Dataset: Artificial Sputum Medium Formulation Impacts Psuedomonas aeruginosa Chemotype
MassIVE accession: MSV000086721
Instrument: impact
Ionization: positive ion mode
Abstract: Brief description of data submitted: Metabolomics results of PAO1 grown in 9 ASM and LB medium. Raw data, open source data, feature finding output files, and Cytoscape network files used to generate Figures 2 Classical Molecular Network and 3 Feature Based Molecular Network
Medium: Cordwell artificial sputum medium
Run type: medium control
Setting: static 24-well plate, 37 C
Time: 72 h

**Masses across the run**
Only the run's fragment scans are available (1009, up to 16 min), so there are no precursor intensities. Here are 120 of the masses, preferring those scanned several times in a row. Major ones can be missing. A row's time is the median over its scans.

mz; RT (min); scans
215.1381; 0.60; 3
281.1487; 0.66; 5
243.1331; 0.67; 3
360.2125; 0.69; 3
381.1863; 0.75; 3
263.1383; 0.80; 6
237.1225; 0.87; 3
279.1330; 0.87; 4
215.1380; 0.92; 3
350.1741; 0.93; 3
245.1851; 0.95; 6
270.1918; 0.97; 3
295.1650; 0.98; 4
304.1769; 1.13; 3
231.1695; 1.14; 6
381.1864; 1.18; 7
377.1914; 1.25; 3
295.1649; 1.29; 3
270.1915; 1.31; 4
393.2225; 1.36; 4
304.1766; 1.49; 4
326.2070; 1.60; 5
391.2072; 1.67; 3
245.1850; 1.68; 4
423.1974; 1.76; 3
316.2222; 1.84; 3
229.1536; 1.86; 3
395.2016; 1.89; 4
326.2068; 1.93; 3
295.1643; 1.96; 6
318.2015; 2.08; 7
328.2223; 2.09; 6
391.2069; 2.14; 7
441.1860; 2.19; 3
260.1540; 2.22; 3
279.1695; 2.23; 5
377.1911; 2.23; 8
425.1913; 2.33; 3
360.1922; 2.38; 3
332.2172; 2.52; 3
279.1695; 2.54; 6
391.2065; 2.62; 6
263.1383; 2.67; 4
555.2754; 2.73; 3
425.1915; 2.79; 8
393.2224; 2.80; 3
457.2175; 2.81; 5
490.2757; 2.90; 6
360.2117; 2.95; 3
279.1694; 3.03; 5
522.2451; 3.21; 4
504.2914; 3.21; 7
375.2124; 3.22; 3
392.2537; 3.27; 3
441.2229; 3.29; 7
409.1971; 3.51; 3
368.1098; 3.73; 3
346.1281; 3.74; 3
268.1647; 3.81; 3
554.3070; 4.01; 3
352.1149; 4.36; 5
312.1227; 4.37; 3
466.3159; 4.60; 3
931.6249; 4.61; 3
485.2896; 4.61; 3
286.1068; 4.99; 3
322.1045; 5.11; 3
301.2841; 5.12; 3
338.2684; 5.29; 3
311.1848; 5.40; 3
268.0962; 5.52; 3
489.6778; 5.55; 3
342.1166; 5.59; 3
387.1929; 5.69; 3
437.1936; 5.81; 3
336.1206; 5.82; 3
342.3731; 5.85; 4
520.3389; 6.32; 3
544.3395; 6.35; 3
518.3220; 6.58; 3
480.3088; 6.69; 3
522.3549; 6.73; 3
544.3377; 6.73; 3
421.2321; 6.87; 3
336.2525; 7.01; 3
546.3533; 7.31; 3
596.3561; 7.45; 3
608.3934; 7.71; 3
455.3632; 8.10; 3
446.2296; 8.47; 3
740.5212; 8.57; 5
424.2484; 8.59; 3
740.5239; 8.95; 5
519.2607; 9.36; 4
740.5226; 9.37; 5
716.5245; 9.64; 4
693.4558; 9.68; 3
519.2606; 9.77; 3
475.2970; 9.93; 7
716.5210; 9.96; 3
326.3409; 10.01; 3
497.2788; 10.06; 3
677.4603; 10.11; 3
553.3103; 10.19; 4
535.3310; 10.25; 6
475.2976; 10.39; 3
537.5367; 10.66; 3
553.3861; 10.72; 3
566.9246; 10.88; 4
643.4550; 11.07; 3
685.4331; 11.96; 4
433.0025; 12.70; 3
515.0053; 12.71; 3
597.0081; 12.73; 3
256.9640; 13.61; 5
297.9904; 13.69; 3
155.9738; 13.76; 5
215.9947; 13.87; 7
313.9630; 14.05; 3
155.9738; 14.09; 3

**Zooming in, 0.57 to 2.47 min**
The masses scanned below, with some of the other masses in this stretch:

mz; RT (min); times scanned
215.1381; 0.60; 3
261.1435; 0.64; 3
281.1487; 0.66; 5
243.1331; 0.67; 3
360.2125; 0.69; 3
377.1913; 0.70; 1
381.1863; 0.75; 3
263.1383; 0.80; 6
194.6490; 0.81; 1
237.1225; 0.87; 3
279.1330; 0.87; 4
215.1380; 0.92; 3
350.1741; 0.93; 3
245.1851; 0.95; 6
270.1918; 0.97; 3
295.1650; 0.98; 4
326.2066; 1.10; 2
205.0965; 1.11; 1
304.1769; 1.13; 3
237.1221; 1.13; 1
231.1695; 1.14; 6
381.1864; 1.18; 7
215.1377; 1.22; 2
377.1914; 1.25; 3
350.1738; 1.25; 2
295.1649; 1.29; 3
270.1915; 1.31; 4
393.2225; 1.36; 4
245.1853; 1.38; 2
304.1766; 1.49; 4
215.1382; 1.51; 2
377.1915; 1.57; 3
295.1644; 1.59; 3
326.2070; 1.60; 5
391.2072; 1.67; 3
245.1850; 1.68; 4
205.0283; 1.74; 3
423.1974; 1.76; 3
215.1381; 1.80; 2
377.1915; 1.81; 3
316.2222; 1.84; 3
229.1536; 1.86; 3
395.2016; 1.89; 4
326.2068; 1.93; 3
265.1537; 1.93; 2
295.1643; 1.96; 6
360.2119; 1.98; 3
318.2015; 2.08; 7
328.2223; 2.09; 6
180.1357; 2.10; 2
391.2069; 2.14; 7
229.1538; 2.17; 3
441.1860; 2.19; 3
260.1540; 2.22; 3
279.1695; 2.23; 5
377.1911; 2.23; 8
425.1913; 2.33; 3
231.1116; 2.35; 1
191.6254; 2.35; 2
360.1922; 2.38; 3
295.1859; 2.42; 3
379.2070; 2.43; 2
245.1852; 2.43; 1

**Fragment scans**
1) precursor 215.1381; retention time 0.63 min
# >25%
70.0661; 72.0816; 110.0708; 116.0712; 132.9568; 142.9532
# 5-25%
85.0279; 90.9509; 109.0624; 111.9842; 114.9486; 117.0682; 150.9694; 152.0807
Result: C10H19N2O3+; most likely C10H18N2O3 as [M+H]+. No structure assigned.

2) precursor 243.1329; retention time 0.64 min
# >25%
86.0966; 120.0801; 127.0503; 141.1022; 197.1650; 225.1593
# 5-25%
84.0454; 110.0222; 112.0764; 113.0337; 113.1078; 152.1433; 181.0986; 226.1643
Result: Tentative composition C11H19N2O4+. This scan alone may not settle the call. (p = 0.89).
Peak assignments:
86.0966 C5H12N+ (C6H7NO4 lost)
112.0764 C6H10NO+ (C5H9NO3 lost)
113.0337 C4H5N2O2+ (C7H14O2 lost)
113.1078 C6H13N2+ (C5H6O4 lost)
120.0801 C8H10N+ (C3H9NO4 lost)
127.0503 C5H7N2O2+ (C6H12O2 lost)
141.1022 C7H13N2O+ (C4H6O3 lost)
152.1433 C10H18N+ (CHNO4 lost)

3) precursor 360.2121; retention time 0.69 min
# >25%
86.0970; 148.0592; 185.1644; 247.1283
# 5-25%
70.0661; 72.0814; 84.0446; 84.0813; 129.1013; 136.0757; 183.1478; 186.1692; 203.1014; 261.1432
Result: C16H30N3O6+; most likely C16H29N3O6 as [M+H]+. No structure assigned. (p = 0.94).
Chance of each structure for C16H29N3O6 [M+H]+:
Leu-Val-Glu, CC(C)CC(N)C(=O)NC(C(=O)NC(CCC(=O)O)C(=O)O)C(C)C, p=18%
Ile-Val-Glu, CCC(C)C(N)C(=O)NC(C(=O)NC(CCC(=O)O)C(=O)O)C(C)C, p=9%
Val-Leu-Glu, CC(C)CC(NC(=O)C(N)C(C)C)C(=O)NC(CCC(=O)O)C(=O)O, p=4%
not listed, p=69%
Peak assignments:
72.0814 C4H10N+
84.0446 C4H6NO+
84.0813 C5H10N+
86.0970 C5H12N+
129.1013 C6H13N2O+
136.0757 C8H10NO+
148.0592 C5H10NO4+
185.1644 C10H21N2O+ (C6H9NO5 lost)
203.1014 C8H15N2O4+ (C8H15NO2 lost)
247.1283 C10H19N2O5+ (C6H11NO lost)
261.1432 C11H21N2O5+ (C5H9NO lost)

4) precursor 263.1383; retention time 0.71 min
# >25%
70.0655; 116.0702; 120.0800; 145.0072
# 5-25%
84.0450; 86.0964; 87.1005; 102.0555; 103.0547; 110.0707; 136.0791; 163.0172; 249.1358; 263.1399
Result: [M+H]+ of C14H18N2O3; a weak lead is Prolylyphenylalanine, O=C(O)C(Cc1ccccc1)NC(=O)C1CCCN1 or something close to it. (p = 0.63).
Peak assignments:
70.0655 C4H8N+ (C10H11NO3 lost)
84.0450 C4H6NO+ (C10H13NO2 lost)
86.0964 C5H12N+ (C9H7NO3 lost)
102.0555 C4H8NO2+ (C10H11NO lost)
103.0547 C8H7+ (C6H12N2O3 lost)
116.0702 C5H10NO2+ (C9H9NO lost)
120.0800 C8H10N+ (C6H9NO3 lost)
263.1399 C14H19N2O3+ precursor

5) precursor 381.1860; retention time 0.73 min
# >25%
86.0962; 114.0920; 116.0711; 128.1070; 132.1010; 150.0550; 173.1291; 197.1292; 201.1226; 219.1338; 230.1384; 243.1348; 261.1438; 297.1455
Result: C15H29N2O9+; most likely C15H28N2O9 as [M+H]+. No structure assigned. (p = 0.72).
Peak assignments:
86.0962 C5H12N+
114.0920 C6H12NO+
116.0711 C5H10NO2+
128.1070 C7H14NO+
132.1010 C6H14NO2+
150.0550 C8H8NO2+
173.1291 C8H17N2O2+
197.1292 C10H17N2O2+ (C5H12O7 lost)
201.1226 C9H17N2O3+ (C6H12O6 lost)
219.1338 C9H19N2O4+ (C6H10O5 lost)
230.1384 C11H20NO4+ (C4H9NO5 lost)
243.1348 C11H19N2O4+ (C4H10O5 lost)
261.1438 C11H21N2O5+ (C4H8O4 lost)
297.1455 C14H21N2O5+

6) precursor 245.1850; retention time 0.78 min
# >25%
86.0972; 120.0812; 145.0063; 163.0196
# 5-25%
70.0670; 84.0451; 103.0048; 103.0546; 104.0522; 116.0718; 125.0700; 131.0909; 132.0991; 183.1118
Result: The ion is C12H25N2O3+. This scan alone may not settle the call. Much of the strong signal is not assigned to this ion.

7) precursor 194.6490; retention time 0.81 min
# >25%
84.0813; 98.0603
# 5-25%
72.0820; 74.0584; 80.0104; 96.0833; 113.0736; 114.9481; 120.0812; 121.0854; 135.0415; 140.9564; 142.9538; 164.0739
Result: No confident formula. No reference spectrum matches.

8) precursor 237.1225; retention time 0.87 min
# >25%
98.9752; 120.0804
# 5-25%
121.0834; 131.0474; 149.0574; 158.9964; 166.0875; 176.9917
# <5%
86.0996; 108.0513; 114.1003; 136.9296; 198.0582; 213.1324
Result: C12H17N2O3+; most likely C12H16N2O3 as [M+H]+. No structure assigned. (p = 0.92). Likely class: Carboxylic acids and derivatives. This scan alone may not settle the call.
Chance of each structure for C12H16N2O3 [M+H]+:
2-(ethylcarbamoylamino)-3-phenylpropanoic acid, CCNC(=O)NC(Cc1ccccc1)C(=O)O, p=13%
Ala-phe, CC(N)C(=O)NC(Cc1ccccc1)C(=O)O, p=10%
beta-Ala-Phe, NCCC(=O)NC(Cc1ccccc1)C(=O)O, p=4%
not listed, p=73%
Peak assignments:
120.0804 C8H10N+ (C4H7NO3 lost)

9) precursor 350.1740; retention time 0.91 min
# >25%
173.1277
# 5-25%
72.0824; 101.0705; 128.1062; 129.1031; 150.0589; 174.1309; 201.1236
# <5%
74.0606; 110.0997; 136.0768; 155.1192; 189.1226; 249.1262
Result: [M+H]+ of C14H27N3O5S; a weak lead is Thr-Val-Met, CSCCC(NC(=O)C(NC(=O)C(N)C(C)O)C(C)C)C(=O)O or something close to it. (p = 0.53).
Peak assignments:
101.0705 C4H9N2O+
128.1062 C7H14NO+
150.0589 C5H12NO2S+
173.1277 C8H17N2O2+ (C6H11NO3S lost)
201.1236 C9H17N2O3+ (C5H11NO2S lost)

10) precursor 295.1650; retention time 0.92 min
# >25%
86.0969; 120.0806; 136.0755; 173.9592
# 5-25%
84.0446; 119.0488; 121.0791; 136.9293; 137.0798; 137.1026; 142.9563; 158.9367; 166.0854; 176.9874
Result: [M+H]+ of C15H22N2O4; a weak lead is H-Tyr-Leu-OH, CC(C)CC(NC(=O)C(N)Cc1ccc(O)cc1)C(=O)O or something close to it. (p = 0.59).
Chance of each structure for C15H22N2O4 [M+H]+:
H-Tyr-Leu-OH, CC(C)CC(NC(=O)C(N)Cc1ccc(O)cc1)C(=O)O, p=14%
H-Leu-Tyr-OH, CC(C)CC(N)C(=O)NC(Cc1ccc(O)cc1)C(=O)O, p=8%
H-Tyr-Ile-OH, CCC(C)C(NC(=O)C(N)Cc1ccc(O)cc1)C(=O)O, p=4%
not listed, p=74%
Peak assignments:
84.0446 C4H6NO+
86.0969 C5H12N+
119.0488 C8H7O+ (C7H16N2O3 lost)
120.0806 C8H10N+ (C7H13NO4 lost)
136.0755 C8H10NO+ (C7H13NO3 lost)
166.0854 C9H12NO2+ (C6H11NO2 lost)

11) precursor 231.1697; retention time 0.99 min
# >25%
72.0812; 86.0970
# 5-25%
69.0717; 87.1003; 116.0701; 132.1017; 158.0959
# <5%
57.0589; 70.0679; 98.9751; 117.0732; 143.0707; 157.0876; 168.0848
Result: C11H23N2O3+; most likely C11H22N2O3 as [M+H]+. No structure assigned. (p = 0.80). Likely class: Carboxylic acids and derivatives. This scan alone may not settle the call.
Chance of each structure for C11H22N2O3 [M+H]+:
Valylleucine, CC(C)CC(NC(=O)C(N)C(C)C)C(=O)O, p=13%
ValylIsoleucine, CCC(C)C(NC(=O)C(N)C(C)C)C(=O)O, p=4%
not listed, p=83%
Peak assignments:
72.0812 C4H10N+ (C7H13NO3 lost)
86.0970 C5H12N+ (C6H11NO3 lost)
116.0701 C5H10NO2+ (C6H13NO lost)
132.1017 C6H14NO2+ (C5H9NO lost)
143.0707 C7H11O3+ (C4H12N2 lost)

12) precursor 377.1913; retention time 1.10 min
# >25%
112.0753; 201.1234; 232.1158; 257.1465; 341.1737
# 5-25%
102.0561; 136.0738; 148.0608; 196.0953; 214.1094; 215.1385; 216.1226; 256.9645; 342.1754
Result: Losses from the precursor: C6H10O5 to 215.1385. No confident formula. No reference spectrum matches.

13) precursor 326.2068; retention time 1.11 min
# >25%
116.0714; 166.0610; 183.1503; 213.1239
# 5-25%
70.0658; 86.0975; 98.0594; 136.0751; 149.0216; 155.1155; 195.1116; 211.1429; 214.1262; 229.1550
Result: [M+H]+ of C16H27N3O4; a weak lead is Ile-Pro-Pro, CCC(C)C(N)C(=O)N1CCCC1C(=O)N1CCCC1C(=O)O or something close to it. (p = 0.51).
Chance of each structure for C16H27N3O4 [M+H]+:
Ile-Pro-Pro, CCC(C)C(N)C(=O)N1CCCC1C(=O)N1CCCC1C(=O)O, p=33%
Leu-Pro-Pro, CC(C)CC(N)C(=O)N1CCCC1C(=O)N1CCCC1C(=O)O, p=30%
not listed, p=37%
Peak assignments:
70.0658 C4H8N+
98.0594 C5H8NO+
136.0751 C8H10NO+ (C8H18N2O3 lost)
166.0610 C7H8N3O2+ (C9H20O2 lost)
195.1116 C10H15N2O2+ (C6H13NO2 lost)
211.1429 C11H19N2O2+ (C5H9NO2 lost)
213.1239 C10H17N2O3+ (C6H11NO lost)
229.1550 C11H21N2O3+ (C5H7NO lost)

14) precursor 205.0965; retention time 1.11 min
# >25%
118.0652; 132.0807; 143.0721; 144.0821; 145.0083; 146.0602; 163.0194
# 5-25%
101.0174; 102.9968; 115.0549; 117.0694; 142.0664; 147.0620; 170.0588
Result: The ion is C11H13N2O2+. This scan alone may not settle the call. (p = 0.98).
Chance of each structure for C11H12N2O2 [M+H]+:
Tryptophan, NC(Cc1c[nH]c2ccccc12)C(=O)O, p=35%
not listed, p=65%
Peak assignments:
115.0549 C9H7+ (C2H6N2O2 lost)
117.0694 C9H9+ (C2H4N2O2 lost)
118.0652 C8H8N+ (C3H5NO2 lost)
132.0807 C9H10N+ (C2H3NO2 lost)
143.0721 C10H9N+•
146.0602 C9H8NO+ (C2H5NO lost)
170.0588 C11H8NO+ (H2O + NH3 lost)

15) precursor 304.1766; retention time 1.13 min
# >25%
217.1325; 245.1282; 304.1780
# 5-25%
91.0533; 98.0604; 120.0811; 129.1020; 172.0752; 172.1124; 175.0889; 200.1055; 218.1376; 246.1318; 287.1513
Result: [M+H]+ of C15H21N5O2; probably N=C(N)NCCCC1NC(=O)C(Cc2ccccc2)NC1=O or a near isomer. (p = 0.73).
Peak assignments:
91.0533 C7H7+
98.0604 C5H8NO+
120.0811 C8H10N+ (C7H12N4O2 lost)
129.1020 C6H13N2O+ (C9H9N3O lost)
172.0752 C11H10NO+ (C4H12N4O lost)
172.1124 C12H14N+ (C3H8N4O2 lost)
200.1055 C11H12N4+•
217.1325 C13H17N2O+ (C2H5N3O lost)
245.1282 C14H17N2O2+ (CH5N3 lost)
287.1513 C15H19N4O2+ (NH3 lost)
304.1780 C15H22N5O2+ precursor

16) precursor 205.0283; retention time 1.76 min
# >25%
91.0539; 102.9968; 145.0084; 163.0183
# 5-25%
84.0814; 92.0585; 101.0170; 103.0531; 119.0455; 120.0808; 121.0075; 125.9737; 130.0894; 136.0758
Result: Losses from the precursor: C2H2O to 163.0183, C2H4O2 to 145.0084. No confident formula. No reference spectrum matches.

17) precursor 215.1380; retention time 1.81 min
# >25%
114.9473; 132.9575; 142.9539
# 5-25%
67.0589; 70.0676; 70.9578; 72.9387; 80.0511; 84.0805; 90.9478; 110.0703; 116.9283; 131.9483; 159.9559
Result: The ion is C10H19N2O3+. Possibly formed in the source. Much of the strong signal is not assigned to this ion.

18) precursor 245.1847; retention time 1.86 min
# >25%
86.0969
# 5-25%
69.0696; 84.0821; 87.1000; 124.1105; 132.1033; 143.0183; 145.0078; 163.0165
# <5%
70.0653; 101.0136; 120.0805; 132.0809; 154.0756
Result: C12H25N2O3+; most likely C12H24N2O3 as [M+H]+. No structure assigned. (p = 0.82).
Chance of each structure for C12H24N2O3 [M+H]+:
Leucylleucine, CC(C)CC(N)C(=O)NC(CC(C)C)C(=O)O, p=7%
H-Leu-Ile-OH, CCC(C)C(NC(=O)C(N)CC(C)C)C(=O)O, p=6%
H-Ile-Leu-OH, CCC(C)C(N)C(=O)NC(CC(C)C)C(=O)O, p=3%
not listed, p=84%
Peak assignments:
69.0696 C5H9+ (C7H16N2O3 lost)
70.0653 C4H8N+ (C8H17NO3 lost)
86.0969 C5H12N+ (C7H13NO3 lost)

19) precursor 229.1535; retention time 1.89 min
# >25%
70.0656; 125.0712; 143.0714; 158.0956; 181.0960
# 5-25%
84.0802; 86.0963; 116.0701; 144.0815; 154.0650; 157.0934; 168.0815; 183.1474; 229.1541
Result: C11H21N2O3+; most likely C11H20N2O3 as [M+H]+. No structure assigned. (p = 0.92). Likely class: Carboxylic acids and derivatives. This scan alone may not settle the call.
Peak assignments:
70.0656 C4H8N+ (C7H13NO3 lost)
84.0802 C5H10N+ (C6H11NO3 lost)
86.0963 C5H12N+ (C6H9NO3 lost)
116.0701 C5H10NO2+ (C6H11NO lost)
125.0712 C6H9N2O+ (C5H12O2 lost)
158.0956 C11H12N+
181.0960 C9H13N2O2+
229.1541 C11H21N2O3+ precursor

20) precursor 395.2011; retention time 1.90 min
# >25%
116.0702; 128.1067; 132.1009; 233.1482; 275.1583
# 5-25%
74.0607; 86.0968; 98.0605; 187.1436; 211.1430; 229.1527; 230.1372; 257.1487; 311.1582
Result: Tentative composition C16H31N2O9+. This ion alone may not settle the call. (p = 0.68).
Peak assignments:
74.0607 C3H8NO+
86.0968 C5H12N+
98.0605 C5H8NO+
116.0702 C5H10NO2+
128.1067 C7H14NO+
132.1009 C6H14NO2+
187.1436 C9H19N2O2+
211.1430 C11H19N2O2+ (C5H12O7 lost)
230.1372 C11H20NO4+ (C5H11NO5 lost)
233.1482 C10H21N2O4+ (C6H10O5 lost)
257.1487 C12H21N2O4+ (C4H10O5 lost)
275.1583 C12H23N2O5+ (C4H8O4 lost)
311.1582 C15H23N2O5+

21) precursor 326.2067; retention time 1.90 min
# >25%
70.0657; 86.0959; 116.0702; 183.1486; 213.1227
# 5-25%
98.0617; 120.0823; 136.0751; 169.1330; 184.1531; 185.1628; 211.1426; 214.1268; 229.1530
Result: [M+H]+ of C16H27N3O4; a weak lead is Ile-Pro-Pro, CCC(C)C(N)C(=O)N1CCCC1C(=O)N1CCCC1C(=O)O or something close to it. (p = 0.53).
Peak assignments:
70.0657 C4H8N+
86.0959 C5H12N+
116.0702 C5H10NO2+
136.0751 C8H10NO+ (C8H18N2O3 lost)
169.1330 C9H17N2O+ (C7H11NO3 lost)
183.1486 C10H19N2O+ (C6H9NO3 lost)
211.1426 C11H19N2O2+ (C5H9NO2 lost)
213.1227 C10H17N2O3+ (C6H11NO lost)

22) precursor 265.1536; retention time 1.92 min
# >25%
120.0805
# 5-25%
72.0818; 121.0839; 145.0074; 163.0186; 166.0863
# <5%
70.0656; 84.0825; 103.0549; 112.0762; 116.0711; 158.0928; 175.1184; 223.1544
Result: [M+H]+ of C14H20N2O3; probably Phenylalanylvaline, CC(C)C(NC(=O)C(N)Cc1ccccc1)C(=O)O or a near isomer. (p = 0.74). Likely class: Carboxylic acids and derivatives. This scan alone may not settle the call.
Peak assignments:
120.0805 C8H10N+ (C6H11NO3 lost)
166.0863 C9H12NO2+ (C5H9NO lost)

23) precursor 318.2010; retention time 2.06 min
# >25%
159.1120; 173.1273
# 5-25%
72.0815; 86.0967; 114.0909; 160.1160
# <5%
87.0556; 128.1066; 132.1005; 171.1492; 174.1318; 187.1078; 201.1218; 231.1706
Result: C14H28N3O5+; most likely C14H27N3O5 as [M+H]+. No structure assigned. (p = 0.98).
Chance of each structure for C14H27N3O5 [M+H]+:
Ser-Val-Ile, CCC(C)C(NC(=O)C(NC(=O)C(N)CO)C(C)C)C(=O)O, p=20%
Ser-Val-Leu, CC(C)CC(NC(=O)C(NC(=O)C(N)CO)C(C)C)C(=O)O, p=15%
Ser-Leu-Val, CC(C)CC(NC(=O)C(N)CO)C(=O)NC(C(=O)O)C(C)C, p=7%
not listed, p=58%
Peak assignments:
72.0815 C4H10N+
86.0967 C5H12N+
87.0556 C3H7N2O+
114.0909 C6H12NO+
159.1120 C7H15N2O2+ (C7H13NO3 lost)
173.1273 C8H17N2O2+ (C6H11NO3 lost)
187.1078 C8H15N2O3+ (C6H13NO2 lost)

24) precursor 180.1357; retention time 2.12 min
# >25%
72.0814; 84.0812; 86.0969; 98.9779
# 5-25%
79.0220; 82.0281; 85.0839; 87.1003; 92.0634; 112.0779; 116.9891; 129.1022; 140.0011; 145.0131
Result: Small ions: 86.0969 C5H12N+, 84.0812 C5H10N+, 82.0281 C4H4NO+, 72.0814 C4H10N+. Possible markers: 86.0969 (leucine or isoleucine immonium), 84.0812 (lysine or pipecolate immonium). No confident formula. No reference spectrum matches.

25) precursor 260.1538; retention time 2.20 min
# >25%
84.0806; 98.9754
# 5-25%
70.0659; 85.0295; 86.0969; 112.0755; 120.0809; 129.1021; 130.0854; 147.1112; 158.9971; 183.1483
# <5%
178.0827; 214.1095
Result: Small ions: 129.1021 C6H13N2O+, 86.0969 C5H12N+, 84.0806 C5H10N+. Possible markers: 84.0806 (lysine or pipecolate immonium). No confident formula. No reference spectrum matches.

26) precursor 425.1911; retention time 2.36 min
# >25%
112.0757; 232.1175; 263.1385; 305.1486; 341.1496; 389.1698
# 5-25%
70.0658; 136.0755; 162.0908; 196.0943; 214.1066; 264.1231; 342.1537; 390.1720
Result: C20H29N2O8+; most likely C20H28N2O8 as [M+H]+. No structure assigned. (p = 0.72).
Chance of each structure for C20H28N2O8 [M+H]+:
O=C(O)C(Cc1ccccc1)NC(=O)C1CCCN1CC1(O)OC(CO)C(O)C1O (in silico), p=9%
O=C(O)C(Cc1ccccc1)NC(=O)C1CCCN1CC(=O)C(O)C(O)C(O)CO (in silico), p=6%
not listed, p=85%
Peak assignments:
70.0658 C4H8N+
112.0757 C6H10NO+
136.0755 C8H10NO+
162.0908 C10H12NO+
214.1066 C10H16NO4+
232.1175 C10H18NO5+ (C10H11NO3 lost)
263.1385 C14H19N2O3+ (C6H10O5 lost)
264.1231 C14H18NO4+ (C6H11NO4 lost)
305.1486 C16H21N2O4+ (C4H8O4 lost)
341.1496 C19H21N2O4+
389.1698 C20H25N2O6+ (2 H2O lost)

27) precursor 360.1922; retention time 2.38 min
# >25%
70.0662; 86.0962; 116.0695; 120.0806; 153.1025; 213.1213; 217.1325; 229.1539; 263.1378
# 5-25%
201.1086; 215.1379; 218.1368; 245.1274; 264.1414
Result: Tentative composition C19H26N3O4+. (p = 0.68).
Chance of each structure for C19H25N3O4 [M+H]+:
Pro-Phe-Pro, O=C(NC(Cc1ccccc1)C(=O)N1CCCC1C(=O)O)C1CCCN1, p=48%
Phe-Pro-Pro, NC(Cc1ccccc1)C(=O)N1CCCC1C(=O)N1CCCC1C(=O)O, p=5%
not listed, p=47%
Peak assignments:
86.0962 C5H12N+
116.0695 C5H10NO2+
120.0806 C8H10N+
153.1025 C8H13N2O+
215.1379 C10H19N2O3+ (C9H7NO lost)
217.1325 C13H17N2O+ (C6H9NO3 lost)
229.1539 C11H21N2O3+ (C8H5NO lost)
245.1274 C14H17N2O2+ (C5H9NO2 lost)
263.1378 C14H19N2O3+ (C5H7NO lost)

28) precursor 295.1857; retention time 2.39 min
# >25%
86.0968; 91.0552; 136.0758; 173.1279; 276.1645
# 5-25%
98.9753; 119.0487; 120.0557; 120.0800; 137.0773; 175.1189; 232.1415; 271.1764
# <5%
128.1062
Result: Small ions: 136.0758 C8H10NO+, 86.0968 C5H12N+. Possible markers: 136.0758 (tyrosine immonium), 86.0968 (leucine or isoleucine immonium). Formula candidates: C12H27N2O6+ 0.10. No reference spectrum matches.

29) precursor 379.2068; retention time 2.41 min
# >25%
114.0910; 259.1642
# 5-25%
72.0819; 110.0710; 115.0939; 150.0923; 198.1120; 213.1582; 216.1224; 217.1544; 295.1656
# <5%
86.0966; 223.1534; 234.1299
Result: C16H31N2O8+; most likely C16H30N2O8 as [M+H]+. No structure assigned. (p = 0.74).
Peak assignments:
114.0910 C6H12NO+
198.1120 C10H16NO3+ (C6H15NO5 lost)
213.1582 C11H21N2O2+ (C5H10O6 lost)
216.1224 C10H18NO4+ (C6H13NO4 lost)
217.1544 C10H21N2O3+ (C6H10O5 lost)
223.1534 C10H23O5+ (C6H8N2O3 lost)
259.1642 C12H23N2O4+ (C4H8O4 lost)
295.1656 C15H23N2O4+

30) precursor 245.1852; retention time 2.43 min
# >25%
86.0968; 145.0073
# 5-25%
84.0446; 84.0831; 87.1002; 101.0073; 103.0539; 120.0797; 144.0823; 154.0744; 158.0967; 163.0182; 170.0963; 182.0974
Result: C12H25N2O3+; most likely C12H24N2O3 as [M+H]+. No structure assigned. (p = 0.78).
Chance of each structure for C12H24N2O3 [M+H]+:
Leucylleucine, CC(C)CC(N)C(=O)NC(CC(C)C)C(=O)O, p=11%
H-Leu-Ile-OH, CCC(C)C(NC(=O)C(N)CC(C)C)C(=O)O, p=6%
not listed, p=83%
Peak assignments:
84.0446 C4H6NO+ (C8H19NO2 lost)
86.0968 C5H12N+ (C7H13NO3 lost)
103.0539 C8H7+
120.0797 C8H10N+

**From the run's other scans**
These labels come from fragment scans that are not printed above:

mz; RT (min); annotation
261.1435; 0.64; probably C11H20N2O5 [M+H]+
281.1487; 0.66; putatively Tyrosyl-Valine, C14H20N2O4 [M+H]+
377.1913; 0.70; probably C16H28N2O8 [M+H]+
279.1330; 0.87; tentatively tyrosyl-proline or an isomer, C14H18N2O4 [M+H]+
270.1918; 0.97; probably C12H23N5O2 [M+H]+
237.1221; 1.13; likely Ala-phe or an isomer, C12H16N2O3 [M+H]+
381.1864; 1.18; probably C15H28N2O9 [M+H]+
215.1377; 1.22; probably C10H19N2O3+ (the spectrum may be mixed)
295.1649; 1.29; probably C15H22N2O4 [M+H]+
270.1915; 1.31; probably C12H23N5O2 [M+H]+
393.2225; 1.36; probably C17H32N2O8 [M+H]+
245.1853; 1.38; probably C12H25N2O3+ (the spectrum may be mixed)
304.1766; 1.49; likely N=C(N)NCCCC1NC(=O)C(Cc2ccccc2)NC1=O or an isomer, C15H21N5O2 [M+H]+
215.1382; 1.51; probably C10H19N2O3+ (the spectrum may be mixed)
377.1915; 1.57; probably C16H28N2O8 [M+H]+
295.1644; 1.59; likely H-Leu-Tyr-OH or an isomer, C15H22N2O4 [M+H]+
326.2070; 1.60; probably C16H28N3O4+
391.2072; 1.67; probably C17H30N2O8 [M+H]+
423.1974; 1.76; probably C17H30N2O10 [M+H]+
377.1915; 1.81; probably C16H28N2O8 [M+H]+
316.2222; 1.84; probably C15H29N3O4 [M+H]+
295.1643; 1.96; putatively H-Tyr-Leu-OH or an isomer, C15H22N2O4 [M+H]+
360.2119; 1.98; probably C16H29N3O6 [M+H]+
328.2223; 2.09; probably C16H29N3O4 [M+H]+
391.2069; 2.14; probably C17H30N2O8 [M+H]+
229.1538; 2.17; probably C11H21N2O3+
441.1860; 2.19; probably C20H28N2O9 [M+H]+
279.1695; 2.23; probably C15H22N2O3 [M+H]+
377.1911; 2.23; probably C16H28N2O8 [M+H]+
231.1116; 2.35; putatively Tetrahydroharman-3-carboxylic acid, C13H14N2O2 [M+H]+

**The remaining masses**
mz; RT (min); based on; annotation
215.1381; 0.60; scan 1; probably C10H18N2O3 [M+H]+
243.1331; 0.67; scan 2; tentatively C11H19N2O4+
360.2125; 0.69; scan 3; probably C16H29N3O6 [M+H]+
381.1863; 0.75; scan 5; probably C15H28N2O9 [M+H]+
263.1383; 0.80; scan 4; tentatively Prolylyphenylalanine or an isomer, C14H18N2O3 [M+H]+
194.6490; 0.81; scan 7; unknown
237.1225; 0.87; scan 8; probably C12H16N2O3 [M+H]+
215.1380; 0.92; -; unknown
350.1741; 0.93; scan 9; tentatively Thr-Val-Met or an isomer, C14H27N3O5S [M+H]+
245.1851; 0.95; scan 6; probably C12H25N2O3+ (the spectrum may be mixed)
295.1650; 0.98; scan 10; tentatively H-Tyr-Leu-OH or an isomer, C15H22N2O4 [M+H]+
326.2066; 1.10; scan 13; tentatively Ile-Pro-Pro or an isomer, C16H27N3O4 [M+H]+
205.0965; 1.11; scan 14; probably C11H13N2O2+
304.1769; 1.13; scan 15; likely N=C(N)NCCCC1NC(=O)C(Cc2ccccc2)NC1=O or an isomer, C15H21N5O2 [M+H]+
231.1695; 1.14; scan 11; probably C11H22N2O3 [M+H]+
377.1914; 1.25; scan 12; unknown
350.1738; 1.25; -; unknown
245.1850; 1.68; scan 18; probably C12H24N2O3 [M+H]+
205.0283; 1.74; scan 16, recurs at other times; unknown (perhaps background, or a peak's tail)
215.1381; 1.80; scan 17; probably C10H19N2O3+ (the spectrum may be mixed)
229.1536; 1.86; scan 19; probably C11H20N2O3 [M+H]+
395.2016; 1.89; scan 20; tentatively C16H31N2O9+
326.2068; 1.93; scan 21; tentatively Ile-Pro-Pro or an isomer, C16H27N3O4 [M+H]+
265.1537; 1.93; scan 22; likely Phenylalanylvaline or an isomer, C14H20N2O3 [M+H]+
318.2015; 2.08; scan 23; probably C14H27N3O5 [M+H]+
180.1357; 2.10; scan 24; unknown
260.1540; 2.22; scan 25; unknown
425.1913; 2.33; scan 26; probably C20H28N2O8 [M+H]+
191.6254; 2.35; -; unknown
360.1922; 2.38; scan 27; tentatively C19H26N3O4+
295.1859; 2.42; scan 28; unknown
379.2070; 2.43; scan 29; probably C16H30N2O8 [M+H]+
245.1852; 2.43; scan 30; probably C12H24N2O3 [M+H]+